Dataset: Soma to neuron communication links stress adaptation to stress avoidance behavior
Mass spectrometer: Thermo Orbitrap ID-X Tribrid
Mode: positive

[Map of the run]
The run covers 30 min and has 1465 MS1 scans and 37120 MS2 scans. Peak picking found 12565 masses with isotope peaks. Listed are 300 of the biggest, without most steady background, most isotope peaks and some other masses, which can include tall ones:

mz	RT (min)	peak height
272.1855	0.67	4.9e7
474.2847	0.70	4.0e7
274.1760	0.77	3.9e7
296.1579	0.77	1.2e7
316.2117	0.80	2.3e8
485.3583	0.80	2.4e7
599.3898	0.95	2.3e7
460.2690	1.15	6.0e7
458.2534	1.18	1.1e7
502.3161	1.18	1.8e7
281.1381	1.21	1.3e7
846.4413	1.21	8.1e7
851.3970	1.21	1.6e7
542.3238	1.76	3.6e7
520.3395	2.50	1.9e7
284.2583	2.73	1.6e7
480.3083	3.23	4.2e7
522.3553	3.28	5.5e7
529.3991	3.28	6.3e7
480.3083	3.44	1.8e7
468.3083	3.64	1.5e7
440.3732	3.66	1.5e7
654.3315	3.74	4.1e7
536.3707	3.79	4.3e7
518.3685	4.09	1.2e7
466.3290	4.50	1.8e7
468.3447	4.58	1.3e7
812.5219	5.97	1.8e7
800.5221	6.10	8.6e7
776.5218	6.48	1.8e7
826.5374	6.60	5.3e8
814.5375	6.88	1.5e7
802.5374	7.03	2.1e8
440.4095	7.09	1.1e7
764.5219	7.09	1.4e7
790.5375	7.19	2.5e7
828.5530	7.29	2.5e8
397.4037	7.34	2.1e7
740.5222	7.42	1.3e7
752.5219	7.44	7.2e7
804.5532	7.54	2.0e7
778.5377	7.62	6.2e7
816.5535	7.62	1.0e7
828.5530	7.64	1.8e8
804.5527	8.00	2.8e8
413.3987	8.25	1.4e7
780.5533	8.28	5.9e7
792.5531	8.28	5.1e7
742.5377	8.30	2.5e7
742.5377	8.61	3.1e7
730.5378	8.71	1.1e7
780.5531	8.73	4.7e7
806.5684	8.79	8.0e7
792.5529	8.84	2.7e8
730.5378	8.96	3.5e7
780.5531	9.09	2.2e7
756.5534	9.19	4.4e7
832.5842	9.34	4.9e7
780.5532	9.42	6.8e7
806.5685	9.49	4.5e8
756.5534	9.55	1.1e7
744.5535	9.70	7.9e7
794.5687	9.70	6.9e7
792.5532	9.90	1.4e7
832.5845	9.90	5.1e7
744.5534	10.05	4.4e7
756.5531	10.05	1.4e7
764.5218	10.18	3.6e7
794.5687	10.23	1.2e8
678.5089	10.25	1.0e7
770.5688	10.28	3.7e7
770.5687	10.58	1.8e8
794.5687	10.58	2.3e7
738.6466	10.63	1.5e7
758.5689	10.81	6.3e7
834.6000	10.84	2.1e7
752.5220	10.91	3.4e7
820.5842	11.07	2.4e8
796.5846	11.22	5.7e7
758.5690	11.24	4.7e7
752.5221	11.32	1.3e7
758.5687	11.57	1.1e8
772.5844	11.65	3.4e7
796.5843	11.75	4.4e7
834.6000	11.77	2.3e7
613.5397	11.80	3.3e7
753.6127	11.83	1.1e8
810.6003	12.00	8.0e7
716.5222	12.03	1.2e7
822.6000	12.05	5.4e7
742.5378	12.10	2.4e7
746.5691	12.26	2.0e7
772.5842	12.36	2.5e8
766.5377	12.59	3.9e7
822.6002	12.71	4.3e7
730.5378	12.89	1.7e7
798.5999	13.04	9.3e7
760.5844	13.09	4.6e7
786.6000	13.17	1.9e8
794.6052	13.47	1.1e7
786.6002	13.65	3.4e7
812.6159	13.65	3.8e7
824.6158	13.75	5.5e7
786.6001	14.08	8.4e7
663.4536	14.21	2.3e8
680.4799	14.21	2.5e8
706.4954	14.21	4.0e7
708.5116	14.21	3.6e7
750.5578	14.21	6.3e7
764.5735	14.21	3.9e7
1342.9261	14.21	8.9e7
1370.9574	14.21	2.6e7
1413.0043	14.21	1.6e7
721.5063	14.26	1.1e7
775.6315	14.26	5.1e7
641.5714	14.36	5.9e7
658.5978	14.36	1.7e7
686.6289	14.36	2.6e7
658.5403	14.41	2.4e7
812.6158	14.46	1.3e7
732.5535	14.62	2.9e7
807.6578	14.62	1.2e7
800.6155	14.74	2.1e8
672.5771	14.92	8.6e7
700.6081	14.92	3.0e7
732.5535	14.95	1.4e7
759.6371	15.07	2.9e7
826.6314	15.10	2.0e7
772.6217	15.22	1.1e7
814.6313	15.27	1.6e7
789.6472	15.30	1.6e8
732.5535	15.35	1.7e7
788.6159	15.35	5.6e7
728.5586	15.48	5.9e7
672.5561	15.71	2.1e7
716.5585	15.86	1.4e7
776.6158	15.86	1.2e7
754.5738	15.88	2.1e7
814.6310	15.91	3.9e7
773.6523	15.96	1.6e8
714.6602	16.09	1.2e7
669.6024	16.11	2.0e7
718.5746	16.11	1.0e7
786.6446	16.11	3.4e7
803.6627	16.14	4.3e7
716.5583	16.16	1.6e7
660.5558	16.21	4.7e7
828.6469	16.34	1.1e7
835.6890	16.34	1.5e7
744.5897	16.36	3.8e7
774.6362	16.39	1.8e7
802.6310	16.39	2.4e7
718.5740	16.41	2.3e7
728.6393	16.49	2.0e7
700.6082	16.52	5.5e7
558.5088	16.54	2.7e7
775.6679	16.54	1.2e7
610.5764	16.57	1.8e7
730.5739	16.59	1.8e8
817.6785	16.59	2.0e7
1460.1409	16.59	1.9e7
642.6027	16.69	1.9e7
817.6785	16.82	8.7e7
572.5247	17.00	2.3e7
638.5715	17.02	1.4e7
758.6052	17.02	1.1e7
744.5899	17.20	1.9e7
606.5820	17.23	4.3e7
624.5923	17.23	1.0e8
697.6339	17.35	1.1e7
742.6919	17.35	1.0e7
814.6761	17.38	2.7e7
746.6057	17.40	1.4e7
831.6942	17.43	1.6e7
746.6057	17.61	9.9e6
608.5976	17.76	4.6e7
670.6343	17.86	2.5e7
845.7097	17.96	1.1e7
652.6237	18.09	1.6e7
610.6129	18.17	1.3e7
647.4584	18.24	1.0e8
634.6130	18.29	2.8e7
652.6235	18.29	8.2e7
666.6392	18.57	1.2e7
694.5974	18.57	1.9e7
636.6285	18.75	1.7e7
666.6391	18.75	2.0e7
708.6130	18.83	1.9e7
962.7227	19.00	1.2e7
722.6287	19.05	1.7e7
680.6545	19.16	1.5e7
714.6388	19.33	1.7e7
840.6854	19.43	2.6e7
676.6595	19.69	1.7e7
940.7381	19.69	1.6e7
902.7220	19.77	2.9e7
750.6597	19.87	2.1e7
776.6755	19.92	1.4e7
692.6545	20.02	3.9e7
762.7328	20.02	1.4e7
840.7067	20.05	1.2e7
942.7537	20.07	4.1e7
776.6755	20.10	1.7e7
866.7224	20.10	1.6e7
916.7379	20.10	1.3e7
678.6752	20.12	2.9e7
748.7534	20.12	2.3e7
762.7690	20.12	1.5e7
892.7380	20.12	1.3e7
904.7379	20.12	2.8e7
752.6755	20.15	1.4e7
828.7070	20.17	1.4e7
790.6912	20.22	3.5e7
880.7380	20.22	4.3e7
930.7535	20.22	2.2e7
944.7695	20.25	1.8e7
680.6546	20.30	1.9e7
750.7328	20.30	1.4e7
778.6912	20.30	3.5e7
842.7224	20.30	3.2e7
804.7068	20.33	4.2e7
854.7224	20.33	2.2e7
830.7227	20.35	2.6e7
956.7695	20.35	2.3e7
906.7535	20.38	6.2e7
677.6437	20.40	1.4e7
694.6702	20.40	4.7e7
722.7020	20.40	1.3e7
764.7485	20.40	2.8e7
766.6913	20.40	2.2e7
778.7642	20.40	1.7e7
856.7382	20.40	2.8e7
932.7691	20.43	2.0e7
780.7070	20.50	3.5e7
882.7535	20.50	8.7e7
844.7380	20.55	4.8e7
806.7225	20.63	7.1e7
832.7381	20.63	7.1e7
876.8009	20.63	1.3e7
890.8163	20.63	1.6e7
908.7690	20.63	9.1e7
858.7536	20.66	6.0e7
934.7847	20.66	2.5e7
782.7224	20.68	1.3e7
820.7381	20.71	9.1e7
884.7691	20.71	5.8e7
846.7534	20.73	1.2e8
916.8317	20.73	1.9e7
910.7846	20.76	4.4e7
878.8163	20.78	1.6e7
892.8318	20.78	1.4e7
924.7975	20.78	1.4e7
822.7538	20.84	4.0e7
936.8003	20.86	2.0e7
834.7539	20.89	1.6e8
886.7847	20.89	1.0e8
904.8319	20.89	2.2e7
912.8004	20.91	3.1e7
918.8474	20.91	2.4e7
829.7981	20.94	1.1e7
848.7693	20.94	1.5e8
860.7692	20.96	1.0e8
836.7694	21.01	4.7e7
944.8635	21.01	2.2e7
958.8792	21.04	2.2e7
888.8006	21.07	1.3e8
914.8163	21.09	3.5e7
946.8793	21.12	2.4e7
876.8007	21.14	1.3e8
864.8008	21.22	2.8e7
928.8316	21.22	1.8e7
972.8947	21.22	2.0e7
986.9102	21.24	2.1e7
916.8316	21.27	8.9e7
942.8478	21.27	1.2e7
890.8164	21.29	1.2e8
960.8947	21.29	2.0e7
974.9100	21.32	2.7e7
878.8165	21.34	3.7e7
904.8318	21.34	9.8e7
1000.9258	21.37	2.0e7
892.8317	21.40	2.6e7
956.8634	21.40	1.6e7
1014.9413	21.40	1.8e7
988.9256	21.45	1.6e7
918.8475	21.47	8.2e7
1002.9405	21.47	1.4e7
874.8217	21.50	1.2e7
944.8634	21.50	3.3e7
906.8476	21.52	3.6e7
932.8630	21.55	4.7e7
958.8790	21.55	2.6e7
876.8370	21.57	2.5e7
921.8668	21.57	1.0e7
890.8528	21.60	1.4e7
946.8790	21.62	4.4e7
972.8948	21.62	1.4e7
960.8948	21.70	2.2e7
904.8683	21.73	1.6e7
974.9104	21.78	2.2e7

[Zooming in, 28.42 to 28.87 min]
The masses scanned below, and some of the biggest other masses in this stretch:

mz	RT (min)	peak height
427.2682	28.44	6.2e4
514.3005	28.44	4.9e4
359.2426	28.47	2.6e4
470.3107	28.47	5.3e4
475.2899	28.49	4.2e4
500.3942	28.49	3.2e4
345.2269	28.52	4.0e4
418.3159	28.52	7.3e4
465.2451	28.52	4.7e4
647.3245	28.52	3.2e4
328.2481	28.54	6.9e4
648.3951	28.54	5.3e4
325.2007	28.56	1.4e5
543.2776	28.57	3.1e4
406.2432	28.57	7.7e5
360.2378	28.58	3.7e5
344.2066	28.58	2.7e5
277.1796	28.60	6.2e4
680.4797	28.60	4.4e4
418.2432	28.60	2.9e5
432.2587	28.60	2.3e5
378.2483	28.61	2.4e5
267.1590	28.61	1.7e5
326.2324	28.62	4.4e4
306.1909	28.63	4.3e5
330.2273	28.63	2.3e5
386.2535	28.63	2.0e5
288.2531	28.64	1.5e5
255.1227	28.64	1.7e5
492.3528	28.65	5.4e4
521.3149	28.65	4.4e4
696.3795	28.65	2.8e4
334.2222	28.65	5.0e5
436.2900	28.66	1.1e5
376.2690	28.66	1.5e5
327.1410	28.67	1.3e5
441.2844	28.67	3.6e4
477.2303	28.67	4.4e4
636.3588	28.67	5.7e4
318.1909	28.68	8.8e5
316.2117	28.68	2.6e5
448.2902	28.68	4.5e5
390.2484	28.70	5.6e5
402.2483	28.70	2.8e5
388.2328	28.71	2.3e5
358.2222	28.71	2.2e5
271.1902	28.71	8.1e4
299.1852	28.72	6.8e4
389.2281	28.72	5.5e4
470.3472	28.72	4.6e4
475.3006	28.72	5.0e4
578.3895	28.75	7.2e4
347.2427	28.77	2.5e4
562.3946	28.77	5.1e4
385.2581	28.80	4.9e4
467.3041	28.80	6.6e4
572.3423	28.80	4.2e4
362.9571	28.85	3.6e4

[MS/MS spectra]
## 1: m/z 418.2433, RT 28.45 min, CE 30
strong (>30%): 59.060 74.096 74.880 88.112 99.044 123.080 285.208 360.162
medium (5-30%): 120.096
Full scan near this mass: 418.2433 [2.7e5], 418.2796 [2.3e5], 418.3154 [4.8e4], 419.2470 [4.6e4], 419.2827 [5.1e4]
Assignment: Best ion formula, uncertain: C20H36NO8+. This scan alone may not settle the call. Estimated probability 0.76. The spectrum may be mixed.
Annotated peaks:
  74.096 = C4H12N+
  88.112 = C5H14N+
  99.044 = C5H7O2+
  123.080 = C8H11O+
  285.208 = C19H27NO+•

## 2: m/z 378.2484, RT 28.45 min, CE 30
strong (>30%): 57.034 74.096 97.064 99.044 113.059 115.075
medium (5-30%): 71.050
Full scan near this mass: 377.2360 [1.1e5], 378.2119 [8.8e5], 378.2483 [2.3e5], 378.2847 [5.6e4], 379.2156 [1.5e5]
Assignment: Ion formula C18H36NO7+; adduct and structure open. Estimated probability 0.90.
Annotated peaks:
  57.034 = C3H5O+
  71.050 = C4H7O+
  97.064 = C6H9O+
  99.044 = C5H7O2+
  113.059 = C6H9O2+
  115.075 = C6H11O2+

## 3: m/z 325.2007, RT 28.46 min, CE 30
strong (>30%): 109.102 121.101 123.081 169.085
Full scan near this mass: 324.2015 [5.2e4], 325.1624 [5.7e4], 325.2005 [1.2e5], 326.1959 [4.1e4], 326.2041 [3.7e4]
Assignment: Ion formula C18H29O5+; adduct and structure open. Estimated probability 0.97.
Annotated peaks:
  109.102 = C8H13+
  121.101 = C9H13+
  123.081 = C8H11O+
  169.085 = C9H13O3+

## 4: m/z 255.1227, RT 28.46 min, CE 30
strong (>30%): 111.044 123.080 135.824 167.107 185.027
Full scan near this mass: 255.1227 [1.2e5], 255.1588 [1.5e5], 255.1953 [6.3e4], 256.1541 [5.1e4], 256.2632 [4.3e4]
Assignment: Best ion formula, uncertain: C13H19O5+. Another ion of the same compound would help confirm this. The spectrum may be mixed.

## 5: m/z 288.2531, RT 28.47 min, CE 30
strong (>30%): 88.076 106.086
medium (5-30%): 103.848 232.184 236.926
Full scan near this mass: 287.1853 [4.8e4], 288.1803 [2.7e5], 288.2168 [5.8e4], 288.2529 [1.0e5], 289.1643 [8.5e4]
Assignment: [M+H]+ of C16H33NO3; a weak lead is Lauryl diethanolamide, CCCCCCCCCCCC(=O)N(CCO)CCO or something close to it. Estimated probability 0.53. The spectrum may be mixed.
Chance of each structure for C16H33NO3 [M+H]+:
  Lauryl diethanolamide, CCCCCCCCCCCC(=O)N(CCO)CCO 0.43
  something else 0.57
Annotated peaks:
  88.076 = C4H10NO+
  106.086 = C4H12NO2+

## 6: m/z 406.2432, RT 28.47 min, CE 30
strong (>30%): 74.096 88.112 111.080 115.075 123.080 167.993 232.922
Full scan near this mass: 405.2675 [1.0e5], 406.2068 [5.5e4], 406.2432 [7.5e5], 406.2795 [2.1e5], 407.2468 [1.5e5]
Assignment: Best ion formula, uncertain: C19H36NO8+. Estimated probability 0.73.
Annotated peaks:
  74.096 = C4H12N+
  88.112 = C5H14N+
  111.080 = C7H11O+
  115.075 = C6H11O2+
  123.080 = C8H11O+

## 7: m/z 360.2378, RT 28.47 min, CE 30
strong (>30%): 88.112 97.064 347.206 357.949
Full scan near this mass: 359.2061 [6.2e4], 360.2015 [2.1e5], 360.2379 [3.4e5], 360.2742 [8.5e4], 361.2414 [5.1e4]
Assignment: Best ion formula, uncertain: C18H34NO6+. Estimated probability 0.71.
Annotated peaks:
  88.112 = C5H14N+
  97.064 = C6H9O+

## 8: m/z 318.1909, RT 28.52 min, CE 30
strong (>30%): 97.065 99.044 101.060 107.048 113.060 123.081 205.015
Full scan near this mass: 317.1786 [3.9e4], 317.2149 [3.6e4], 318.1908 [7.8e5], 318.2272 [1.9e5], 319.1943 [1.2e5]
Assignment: Best ion formula, uncertain: C15H28NO6+. Estimated probability 0.87.
Annotated peaks:
  97.065 = C6H9O+
  99.044 = C5H7O2+
  101.060 = C5H9O2+
  107.048 = C7H7O+
  113.060 = C6H9O2+
  123.081 = C8H11O+

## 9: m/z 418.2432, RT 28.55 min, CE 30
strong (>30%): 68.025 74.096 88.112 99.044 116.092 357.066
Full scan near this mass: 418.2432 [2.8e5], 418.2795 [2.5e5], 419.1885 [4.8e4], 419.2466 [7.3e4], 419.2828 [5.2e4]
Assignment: Best ion formula, uncertain: C20H36NO8+. This scan alone may not settle the call. Estimated probability 0.76. The spectrum may be mixed.
Annotated peaks:
  74.096 = C4H12N+
  88.112 = C5H14N+
  99.044 = C5H7O2+

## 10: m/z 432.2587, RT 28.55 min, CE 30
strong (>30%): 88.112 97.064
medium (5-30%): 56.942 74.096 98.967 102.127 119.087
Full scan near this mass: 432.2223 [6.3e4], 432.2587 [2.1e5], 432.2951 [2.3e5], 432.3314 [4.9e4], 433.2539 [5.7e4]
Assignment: Best ion formula, uncertain: C21H38NO8+. This scan alone may not settle the call. Estimated probability 0.83. The spectrum may be mixed.
Annotated peaks:
  74.096 = C4H12N+
  88.112 = C5H14N+
  97.064 = C6H9O+
  102.127 = C6H16N+

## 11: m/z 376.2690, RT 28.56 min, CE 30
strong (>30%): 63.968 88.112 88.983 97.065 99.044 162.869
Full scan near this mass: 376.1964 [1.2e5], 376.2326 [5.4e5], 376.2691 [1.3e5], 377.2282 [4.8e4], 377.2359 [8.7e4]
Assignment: Best ion formula, uncertain: C19H38NO6+. This scan alone may not settle the call. Estimated probability 0.89. The spectrum may be mixed.
Annotated peaks:
  88.112 = C5H14N+
  97.065 = C6H9O+
  99.044 = C5H7O2+

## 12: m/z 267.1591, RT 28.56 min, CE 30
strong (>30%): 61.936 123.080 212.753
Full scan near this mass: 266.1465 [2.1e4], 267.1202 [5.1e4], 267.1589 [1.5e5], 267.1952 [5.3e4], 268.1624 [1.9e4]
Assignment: Best ion formula, uncertain: C15H23O4+.

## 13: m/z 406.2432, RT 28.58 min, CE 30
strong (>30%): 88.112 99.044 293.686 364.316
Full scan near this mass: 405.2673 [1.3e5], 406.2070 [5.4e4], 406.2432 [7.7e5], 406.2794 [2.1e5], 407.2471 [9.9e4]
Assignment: Best ion formula, uncertain: C19H36NO8+. Estimated probability 0.51.
Annotated peaks:
  99.044 = C5H7O2+

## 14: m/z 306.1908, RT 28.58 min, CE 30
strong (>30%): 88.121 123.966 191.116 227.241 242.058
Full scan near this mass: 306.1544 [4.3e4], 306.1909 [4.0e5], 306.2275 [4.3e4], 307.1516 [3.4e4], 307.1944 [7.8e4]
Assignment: Best ion formula, uncertain: C14H28NO6+. This scan alone may not settle the call. Some main peaks are unassigned, so the spectrum may be mixed.

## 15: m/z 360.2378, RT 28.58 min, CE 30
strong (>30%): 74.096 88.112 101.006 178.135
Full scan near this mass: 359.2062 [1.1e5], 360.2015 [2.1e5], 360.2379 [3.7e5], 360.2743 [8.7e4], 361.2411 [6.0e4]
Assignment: Best ion formula, uncertain: C18H34NO6+. This scan alone may not settle the call. Estimated probability 0.90.
Annotated peaks:
  74.096 = C4H12N+
  88.112 = C5H14N+
  178.135 = C12H18O+•

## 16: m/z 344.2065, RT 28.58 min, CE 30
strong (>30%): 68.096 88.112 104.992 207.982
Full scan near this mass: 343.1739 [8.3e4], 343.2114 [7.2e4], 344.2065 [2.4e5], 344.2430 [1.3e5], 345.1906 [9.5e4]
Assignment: Best ion formula, uncertain: C17H30NO6+. This scan alone may not settle the call. Some main peaks are unassigned, so the spectrum may be mixed. The spectrum may be mixed.

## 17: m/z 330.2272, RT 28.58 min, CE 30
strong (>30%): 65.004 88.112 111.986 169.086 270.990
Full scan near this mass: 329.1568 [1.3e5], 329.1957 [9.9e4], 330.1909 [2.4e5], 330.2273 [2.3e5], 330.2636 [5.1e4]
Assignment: Ion formula C17H32NO5+; adduct and structure open. Some main peaks are unassigned, so the spectrum may be mixed. The spectrum may be mixed.

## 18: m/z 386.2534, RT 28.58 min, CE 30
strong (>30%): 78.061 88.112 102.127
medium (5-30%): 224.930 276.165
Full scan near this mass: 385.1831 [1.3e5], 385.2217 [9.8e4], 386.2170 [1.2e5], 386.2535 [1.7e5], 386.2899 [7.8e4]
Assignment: Best ion formula, uncertain: C20H36NO6+. Estimated probability 0.64. The spectrum may be mixed.

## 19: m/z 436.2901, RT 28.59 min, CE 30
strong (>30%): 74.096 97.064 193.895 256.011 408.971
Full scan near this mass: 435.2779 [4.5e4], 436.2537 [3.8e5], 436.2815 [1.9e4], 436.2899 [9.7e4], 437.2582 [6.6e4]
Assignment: Best ion formula, uncertain: C21H42NO8+. Another ion of the same compound would help confirm this. Some main peaks are unassigned, so the spectrum may be mixed. The spectrum may be mixed.

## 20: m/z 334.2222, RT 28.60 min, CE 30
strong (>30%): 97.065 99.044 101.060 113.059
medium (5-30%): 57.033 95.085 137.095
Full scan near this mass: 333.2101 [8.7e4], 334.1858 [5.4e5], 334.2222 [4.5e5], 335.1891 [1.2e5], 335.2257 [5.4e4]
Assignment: Best ion formula, uncertain: C16H32NO6+. Estimated probability 0.67. The spectrum may be mixed.
Chance of each structure for C16H28O6 [M+NH4]+:
  CCCCOC1C(C2COC(C)(C)O2)OC2OC(C)(C)OC21 0.08
  CC1OC(C)(C)OC1C1OC(C)(C)OC1C1COC(C)(C)O1 0.05
  something else 0.87
Annotated peaks:
  57.033 = C3H5O+
  95.085 = C7H11+
  97.065 = C6H9O+
  99.044 = C5H7O2+
  101.060 = C5H9O2+
  113.059 = C6H9O2+
  137.095 = C9H13O+

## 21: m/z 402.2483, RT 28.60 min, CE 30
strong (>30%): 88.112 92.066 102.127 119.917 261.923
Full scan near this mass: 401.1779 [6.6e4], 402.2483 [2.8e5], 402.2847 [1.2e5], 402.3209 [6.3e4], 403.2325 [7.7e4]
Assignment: Best ion formula, uncertain: C20H36NO7+. This scan alone may not settle the call. Estimated probability 0.74.
Annotated peaks:
  88.112 = C5H14N+
  102.127 = C6H16N+

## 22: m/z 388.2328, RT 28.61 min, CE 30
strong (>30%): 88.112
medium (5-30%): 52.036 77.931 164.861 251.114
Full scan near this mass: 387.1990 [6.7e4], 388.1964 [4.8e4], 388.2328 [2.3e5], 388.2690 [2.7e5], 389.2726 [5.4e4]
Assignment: Best ion formula, uncertain: C19H34NO7+. This scan alone may not settle the call. Estimated probability 0.83. The spectrum may be mixed.
Annotated peaks:
  88.112 = C5H14N+

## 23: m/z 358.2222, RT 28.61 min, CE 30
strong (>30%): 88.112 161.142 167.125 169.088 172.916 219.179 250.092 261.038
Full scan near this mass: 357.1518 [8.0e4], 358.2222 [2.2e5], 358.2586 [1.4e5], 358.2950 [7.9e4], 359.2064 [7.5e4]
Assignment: Best ion formula, uncertain: C18H32NO6+. This scan alone may not settle the call. The spectrum may be mixed.

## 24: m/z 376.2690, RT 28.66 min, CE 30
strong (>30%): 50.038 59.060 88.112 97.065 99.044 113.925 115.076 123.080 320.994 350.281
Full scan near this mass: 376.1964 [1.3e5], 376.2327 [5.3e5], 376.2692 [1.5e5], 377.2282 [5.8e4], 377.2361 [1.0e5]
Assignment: Best ion formula, uncertain: C19H38NO6+. This scan alone may not settle the call. Estimated probability 0.70. The spectrum may be mixed.
Annotated peaks:
  88.112 = C5H14N+
  97.065 = C6H9O+
  99.044 = C5H7O2+
  115.076 = C6H11O2+
  123.080 = C8H11O+

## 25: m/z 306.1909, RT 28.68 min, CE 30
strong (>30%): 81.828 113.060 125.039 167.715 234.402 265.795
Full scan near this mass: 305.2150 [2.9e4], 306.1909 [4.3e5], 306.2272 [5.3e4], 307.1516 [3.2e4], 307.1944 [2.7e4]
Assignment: Best ion formula, uncertain: C14H28NO6+. This scan alone may not settle the call. Some main peaks are unassigned, so the spectrum may be mixed.

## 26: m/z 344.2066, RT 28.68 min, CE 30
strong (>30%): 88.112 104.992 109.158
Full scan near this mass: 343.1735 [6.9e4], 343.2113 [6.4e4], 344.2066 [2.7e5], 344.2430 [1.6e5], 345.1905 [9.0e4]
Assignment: Best ion formula, uncertain: C17H30NO6+. This scan alone may not settle the call. Estimated probability 0.88. The spectrum may be mixed.
Annotated peaks:
  88.112 = C5H14N+

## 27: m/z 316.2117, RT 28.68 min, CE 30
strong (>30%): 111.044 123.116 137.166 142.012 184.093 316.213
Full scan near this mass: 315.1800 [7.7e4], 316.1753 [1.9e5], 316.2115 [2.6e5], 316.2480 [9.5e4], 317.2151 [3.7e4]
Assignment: Ion formula C16H30NO5+; adduct and structure open. This scan alone may not settle the call. Estimated probability 0.94. The spectrum may be mixed.
Annotated peaks:
  111.044 = C6H7O2+
  123.116 = C9H15+
  142.012 = C5H4NO4+
  316.213 = C16H30NO5+ precursor

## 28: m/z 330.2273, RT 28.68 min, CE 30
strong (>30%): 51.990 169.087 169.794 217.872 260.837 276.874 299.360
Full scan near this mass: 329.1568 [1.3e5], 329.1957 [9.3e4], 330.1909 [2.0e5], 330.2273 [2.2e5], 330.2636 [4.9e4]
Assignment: Best ion formula, uncertain: C17H32NO5+. Some main peaks are unassigned, so the spectrum may be mixed. The spectrum may be mixed.

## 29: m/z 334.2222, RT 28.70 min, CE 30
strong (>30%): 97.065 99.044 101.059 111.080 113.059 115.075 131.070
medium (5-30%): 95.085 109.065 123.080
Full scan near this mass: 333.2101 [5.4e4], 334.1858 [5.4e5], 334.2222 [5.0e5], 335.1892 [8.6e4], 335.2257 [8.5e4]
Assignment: Ion C16H32NO6+, likely [M+NH4]+ of C16H28O6; structure open. Estimated probability 0.88. The spectrum may be mixed.
Annotated peaks:
  95.085 = C7H11+
  97.065 = C6H9O+
  99.044 = C5H7O2+
  101.059 = C5H9O2+
  109.065 = C7H9O+
  111.080 = C7H11O+
  113.059 = C6H9O2+
  115.075 = C6H11O2+
  123.080 = C8H11O+
  131.070 = C6H11O3+

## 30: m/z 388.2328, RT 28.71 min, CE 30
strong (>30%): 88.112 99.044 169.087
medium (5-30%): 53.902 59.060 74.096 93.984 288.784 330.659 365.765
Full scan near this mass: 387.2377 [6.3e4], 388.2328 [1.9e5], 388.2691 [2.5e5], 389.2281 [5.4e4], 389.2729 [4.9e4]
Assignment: Best ion formula, uncertain: C19H34NO7+. This scan alone may not settle the call. Estimated probability 0.83. The spectrum may be mixed.
Annotated peaks:
  74.096 = C4H12N+
  88.112 = C5H14N+
  99.044 = C5H7O2+
  169.087 = C12H11N+•

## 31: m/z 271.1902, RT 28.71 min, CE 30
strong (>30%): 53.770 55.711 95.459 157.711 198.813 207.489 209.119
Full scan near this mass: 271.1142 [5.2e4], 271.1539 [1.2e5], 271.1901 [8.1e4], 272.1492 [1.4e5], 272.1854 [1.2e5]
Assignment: Best ion formula, uncertain: C15H27O4+. This scan alone may not settle the call. Some main peaks are unassigned, so the spectrum may be mixed. The spectrum may be mixed.

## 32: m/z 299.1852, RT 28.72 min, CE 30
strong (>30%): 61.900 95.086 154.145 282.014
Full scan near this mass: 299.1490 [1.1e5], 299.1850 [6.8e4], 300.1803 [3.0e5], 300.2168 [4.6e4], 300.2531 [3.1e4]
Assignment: Tentatively Artemether, COC1OC2OC3(C)CCC4C(C)CCC(C1C)C24OO3 (C16H26O5, [M+H]+). Some main peaks are unassigned, so the spectrum may be mixed. The spectrum may be mixed.

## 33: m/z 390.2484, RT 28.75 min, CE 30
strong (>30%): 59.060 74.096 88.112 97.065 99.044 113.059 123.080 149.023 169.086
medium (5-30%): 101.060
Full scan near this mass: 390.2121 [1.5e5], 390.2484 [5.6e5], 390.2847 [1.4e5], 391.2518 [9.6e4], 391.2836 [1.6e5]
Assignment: Best ion formula, uncertain: C19H36NO7+. This scan alone may not settle the call. Estimated probability 0.83.
Annotated peaks:
  74.096 = C4H12N+
  88.112 = C5H14N+
  97.065 = C6H9O+
  99.044 = C5H7O2+
  101.060 = C5H9O2+
  113.059 = C6H9O2+
  123.080 = C8H11O+
  149.023 = C8H5O3+
  169.086 = C9H13O3+

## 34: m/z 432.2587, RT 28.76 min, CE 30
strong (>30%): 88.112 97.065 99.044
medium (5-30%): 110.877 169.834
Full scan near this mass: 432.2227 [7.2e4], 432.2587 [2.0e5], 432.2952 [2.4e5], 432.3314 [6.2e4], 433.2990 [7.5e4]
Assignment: Best ion formula, uncertain: C21H38NO8+. This scan alone may not settle the call. Estimated probability 0.83. The spectrum may be mixed.
Annotated peaks:
  88.112 = C5H14N+
  97.065 = C6H9O+
  99.044 = C5H7O2+

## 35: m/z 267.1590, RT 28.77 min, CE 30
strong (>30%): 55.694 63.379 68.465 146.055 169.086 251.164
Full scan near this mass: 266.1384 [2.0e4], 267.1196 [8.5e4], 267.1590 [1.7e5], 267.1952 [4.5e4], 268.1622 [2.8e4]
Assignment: Ion formula C15H23O4+; adduct and structure open. Some main peaks are unassigned, so the spectrum may be mixed.

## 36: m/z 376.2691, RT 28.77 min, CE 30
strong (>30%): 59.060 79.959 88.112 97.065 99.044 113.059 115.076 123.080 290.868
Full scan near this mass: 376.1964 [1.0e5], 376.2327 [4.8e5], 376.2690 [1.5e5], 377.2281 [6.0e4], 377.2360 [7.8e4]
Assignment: Best ion formula, uncertain: C19H38NO6+. This scan alone may not settle the call. Estimated probability 0.70. The spectrum may be mixed.
Annotated peaks:
  88.112 = C5H14N+
  97.065 = C6H9O+
  99.044 = C5H7O2+
  113.059 = C6H9O2+
  115.076 = C6H11O2+
  123.080 = C8H11O+

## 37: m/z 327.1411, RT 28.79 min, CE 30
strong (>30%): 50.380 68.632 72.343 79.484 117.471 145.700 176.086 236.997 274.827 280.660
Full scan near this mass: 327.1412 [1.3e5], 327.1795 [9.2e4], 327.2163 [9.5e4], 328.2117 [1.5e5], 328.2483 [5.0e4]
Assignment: Best ion formula, uncertain: C14H24NaO7+. Another ion of the same compound would help confirm this. Some main peaks are unassigned, so the spectrum may be mixed. The spectrum may be mixed.

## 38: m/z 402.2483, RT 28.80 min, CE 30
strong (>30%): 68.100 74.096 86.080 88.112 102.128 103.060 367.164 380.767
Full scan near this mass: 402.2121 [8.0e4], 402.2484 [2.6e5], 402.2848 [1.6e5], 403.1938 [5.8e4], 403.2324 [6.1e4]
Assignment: Best ion formula, uncertain: C20H36NO7+. This scan alone may not settle the call. Estimated probability 0.77. The spectrum may be mixed.
Annotated peaks:
  74.096 = C4H12N+
  88.112 = C5H14N+
  102.128 = C6H16N+

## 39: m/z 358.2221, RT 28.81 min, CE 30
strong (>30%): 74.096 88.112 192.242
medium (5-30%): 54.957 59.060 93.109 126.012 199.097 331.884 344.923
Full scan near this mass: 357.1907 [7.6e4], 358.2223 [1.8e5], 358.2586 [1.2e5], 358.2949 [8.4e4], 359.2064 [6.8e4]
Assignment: Best ion formula, uncertain: C18H32NO6+. This scan alone may not settle the call. Some main peaks are unassigned, so the spectrum may be mixed. The spectrum may be mixed.

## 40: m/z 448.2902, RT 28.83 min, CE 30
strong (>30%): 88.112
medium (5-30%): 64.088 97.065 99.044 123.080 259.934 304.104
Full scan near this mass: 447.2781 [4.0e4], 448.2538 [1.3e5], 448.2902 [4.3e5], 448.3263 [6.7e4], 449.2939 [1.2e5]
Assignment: Best ion formula, uncertain: C22H42NO8+. Estimated probability 0.51.
Annotated peaks:
  88.112 = C5H14N+
  97.065 = C6H9O+
  99.044 = C5H7O2+
  123.080 = C8H11O+

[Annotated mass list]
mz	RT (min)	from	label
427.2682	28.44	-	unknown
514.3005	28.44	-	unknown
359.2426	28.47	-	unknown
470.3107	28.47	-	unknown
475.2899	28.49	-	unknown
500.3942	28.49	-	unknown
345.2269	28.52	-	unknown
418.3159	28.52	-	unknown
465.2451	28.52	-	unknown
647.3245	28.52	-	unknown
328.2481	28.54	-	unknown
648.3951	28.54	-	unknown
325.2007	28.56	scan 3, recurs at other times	C18H29O5+ (perhaps background, or a peak's tail)
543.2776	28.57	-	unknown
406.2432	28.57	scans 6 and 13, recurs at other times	tentatively C19H36NO8+ (perhaps background, or a peak's tail)
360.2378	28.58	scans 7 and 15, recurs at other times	tentatively C18H34NO6+ (perhaps background, or a peak's tail)
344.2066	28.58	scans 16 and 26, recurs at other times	tentatively C17H30NO6+ (the spectrum may be mixed) (perhaps background, or a peak's tail)
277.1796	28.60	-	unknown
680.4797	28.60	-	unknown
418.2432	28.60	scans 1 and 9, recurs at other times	tentatively C20H36NO8+ (the spectrum may be mixed) (perhaps background, or a peak's tail)
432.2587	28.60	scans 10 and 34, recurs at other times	tentatively C21H38NO8+ (the spectrum may be mixed) (perhaps background, or a peak's tail)
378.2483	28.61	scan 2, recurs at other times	C18H36NO7+ (perhaps background, or a peak's tail)
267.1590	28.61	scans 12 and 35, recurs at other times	tentatively C15H23O4+ (perhaps background, or a peak's tail)
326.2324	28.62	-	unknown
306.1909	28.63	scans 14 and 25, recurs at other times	tentatively C14H28NO6+ (the spectrum may be mixed) (perhaps background, or a peak's tail)
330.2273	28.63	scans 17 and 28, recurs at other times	probably C17H32NO5+ (the spectrum may be mixed) (perhaps background, or a peak's tail)
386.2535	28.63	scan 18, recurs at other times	tentatively C20H36NO6+ (the spectrum may be mixed) (perhaps background, or a peak's tail)
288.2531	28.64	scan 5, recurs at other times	tentatively Lauryl diethanolamide or an isomer, C16H33NO3 [M+H]+ (the spectrum may be mixed), usually a lab contaminant (perhaps background, or a peak's tail)
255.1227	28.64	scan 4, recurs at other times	tentatively C13H19O5+ (the spectrum may be mixed) (perhaps background, or a peak's tail)
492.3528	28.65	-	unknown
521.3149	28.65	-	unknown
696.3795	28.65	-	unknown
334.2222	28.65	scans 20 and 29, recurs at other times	probably C16H28O6 [M+NH4]+ (the spectrum may be mixed) (perhaps background, or a peak's tail)
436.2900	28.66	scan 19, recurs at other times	tentatively C21H42NO8+ (the spectrum may be mixed) (perhaps background, or a peak's tail)
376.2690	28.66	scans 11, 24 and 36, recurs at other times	tentatively C19H38NO6+ (the spectrum may be mixed) (perhaps background, or a peak's tail)
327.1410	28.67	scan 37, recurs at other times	tentatively C14H24NaO7+ (the spectrum may be mixed) (perhaps background, or a peak's tail)
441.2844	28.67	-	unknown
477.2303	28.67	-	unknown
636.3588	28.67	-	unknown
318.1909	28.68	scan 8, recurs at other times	tentatively C15H28NO6+ (perhaps background, or a peak's tail)
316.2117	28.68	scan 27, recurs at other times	probably C16H30NO5+ (the spectrum may be mixed) (perhaps background, or a peak's tail)
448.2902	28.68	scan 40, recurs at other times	tentatively C22H42NO8+ (perhaps background, or a peak's tail)
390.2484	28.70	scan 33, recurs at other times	tentatively C19H36NO7+ (perhaps background, or a peak's tail)
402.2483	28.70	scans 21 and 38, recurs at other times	tentatively C20H36NO7+ (perhaps background, or a peak's tail)
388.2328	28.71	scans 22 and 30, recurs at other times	tentatively C19H34NO7+ (the spectrum may be mixed) (perhaps background, or a peak's tail)
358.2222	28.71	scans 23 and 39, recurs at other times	tentatively C18H32NO6+ (the spectrum may be mixed) (perhaps background, or a peak's tail)
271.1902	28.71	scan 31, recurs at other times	tentatively C15H27O4+ (the spectrum may be mixed) (perhaps background, or a peak's tail)
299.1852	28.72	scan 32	tentatively Artemether, C16H26O5 [M+H]+ (the spectrum may be mixed)
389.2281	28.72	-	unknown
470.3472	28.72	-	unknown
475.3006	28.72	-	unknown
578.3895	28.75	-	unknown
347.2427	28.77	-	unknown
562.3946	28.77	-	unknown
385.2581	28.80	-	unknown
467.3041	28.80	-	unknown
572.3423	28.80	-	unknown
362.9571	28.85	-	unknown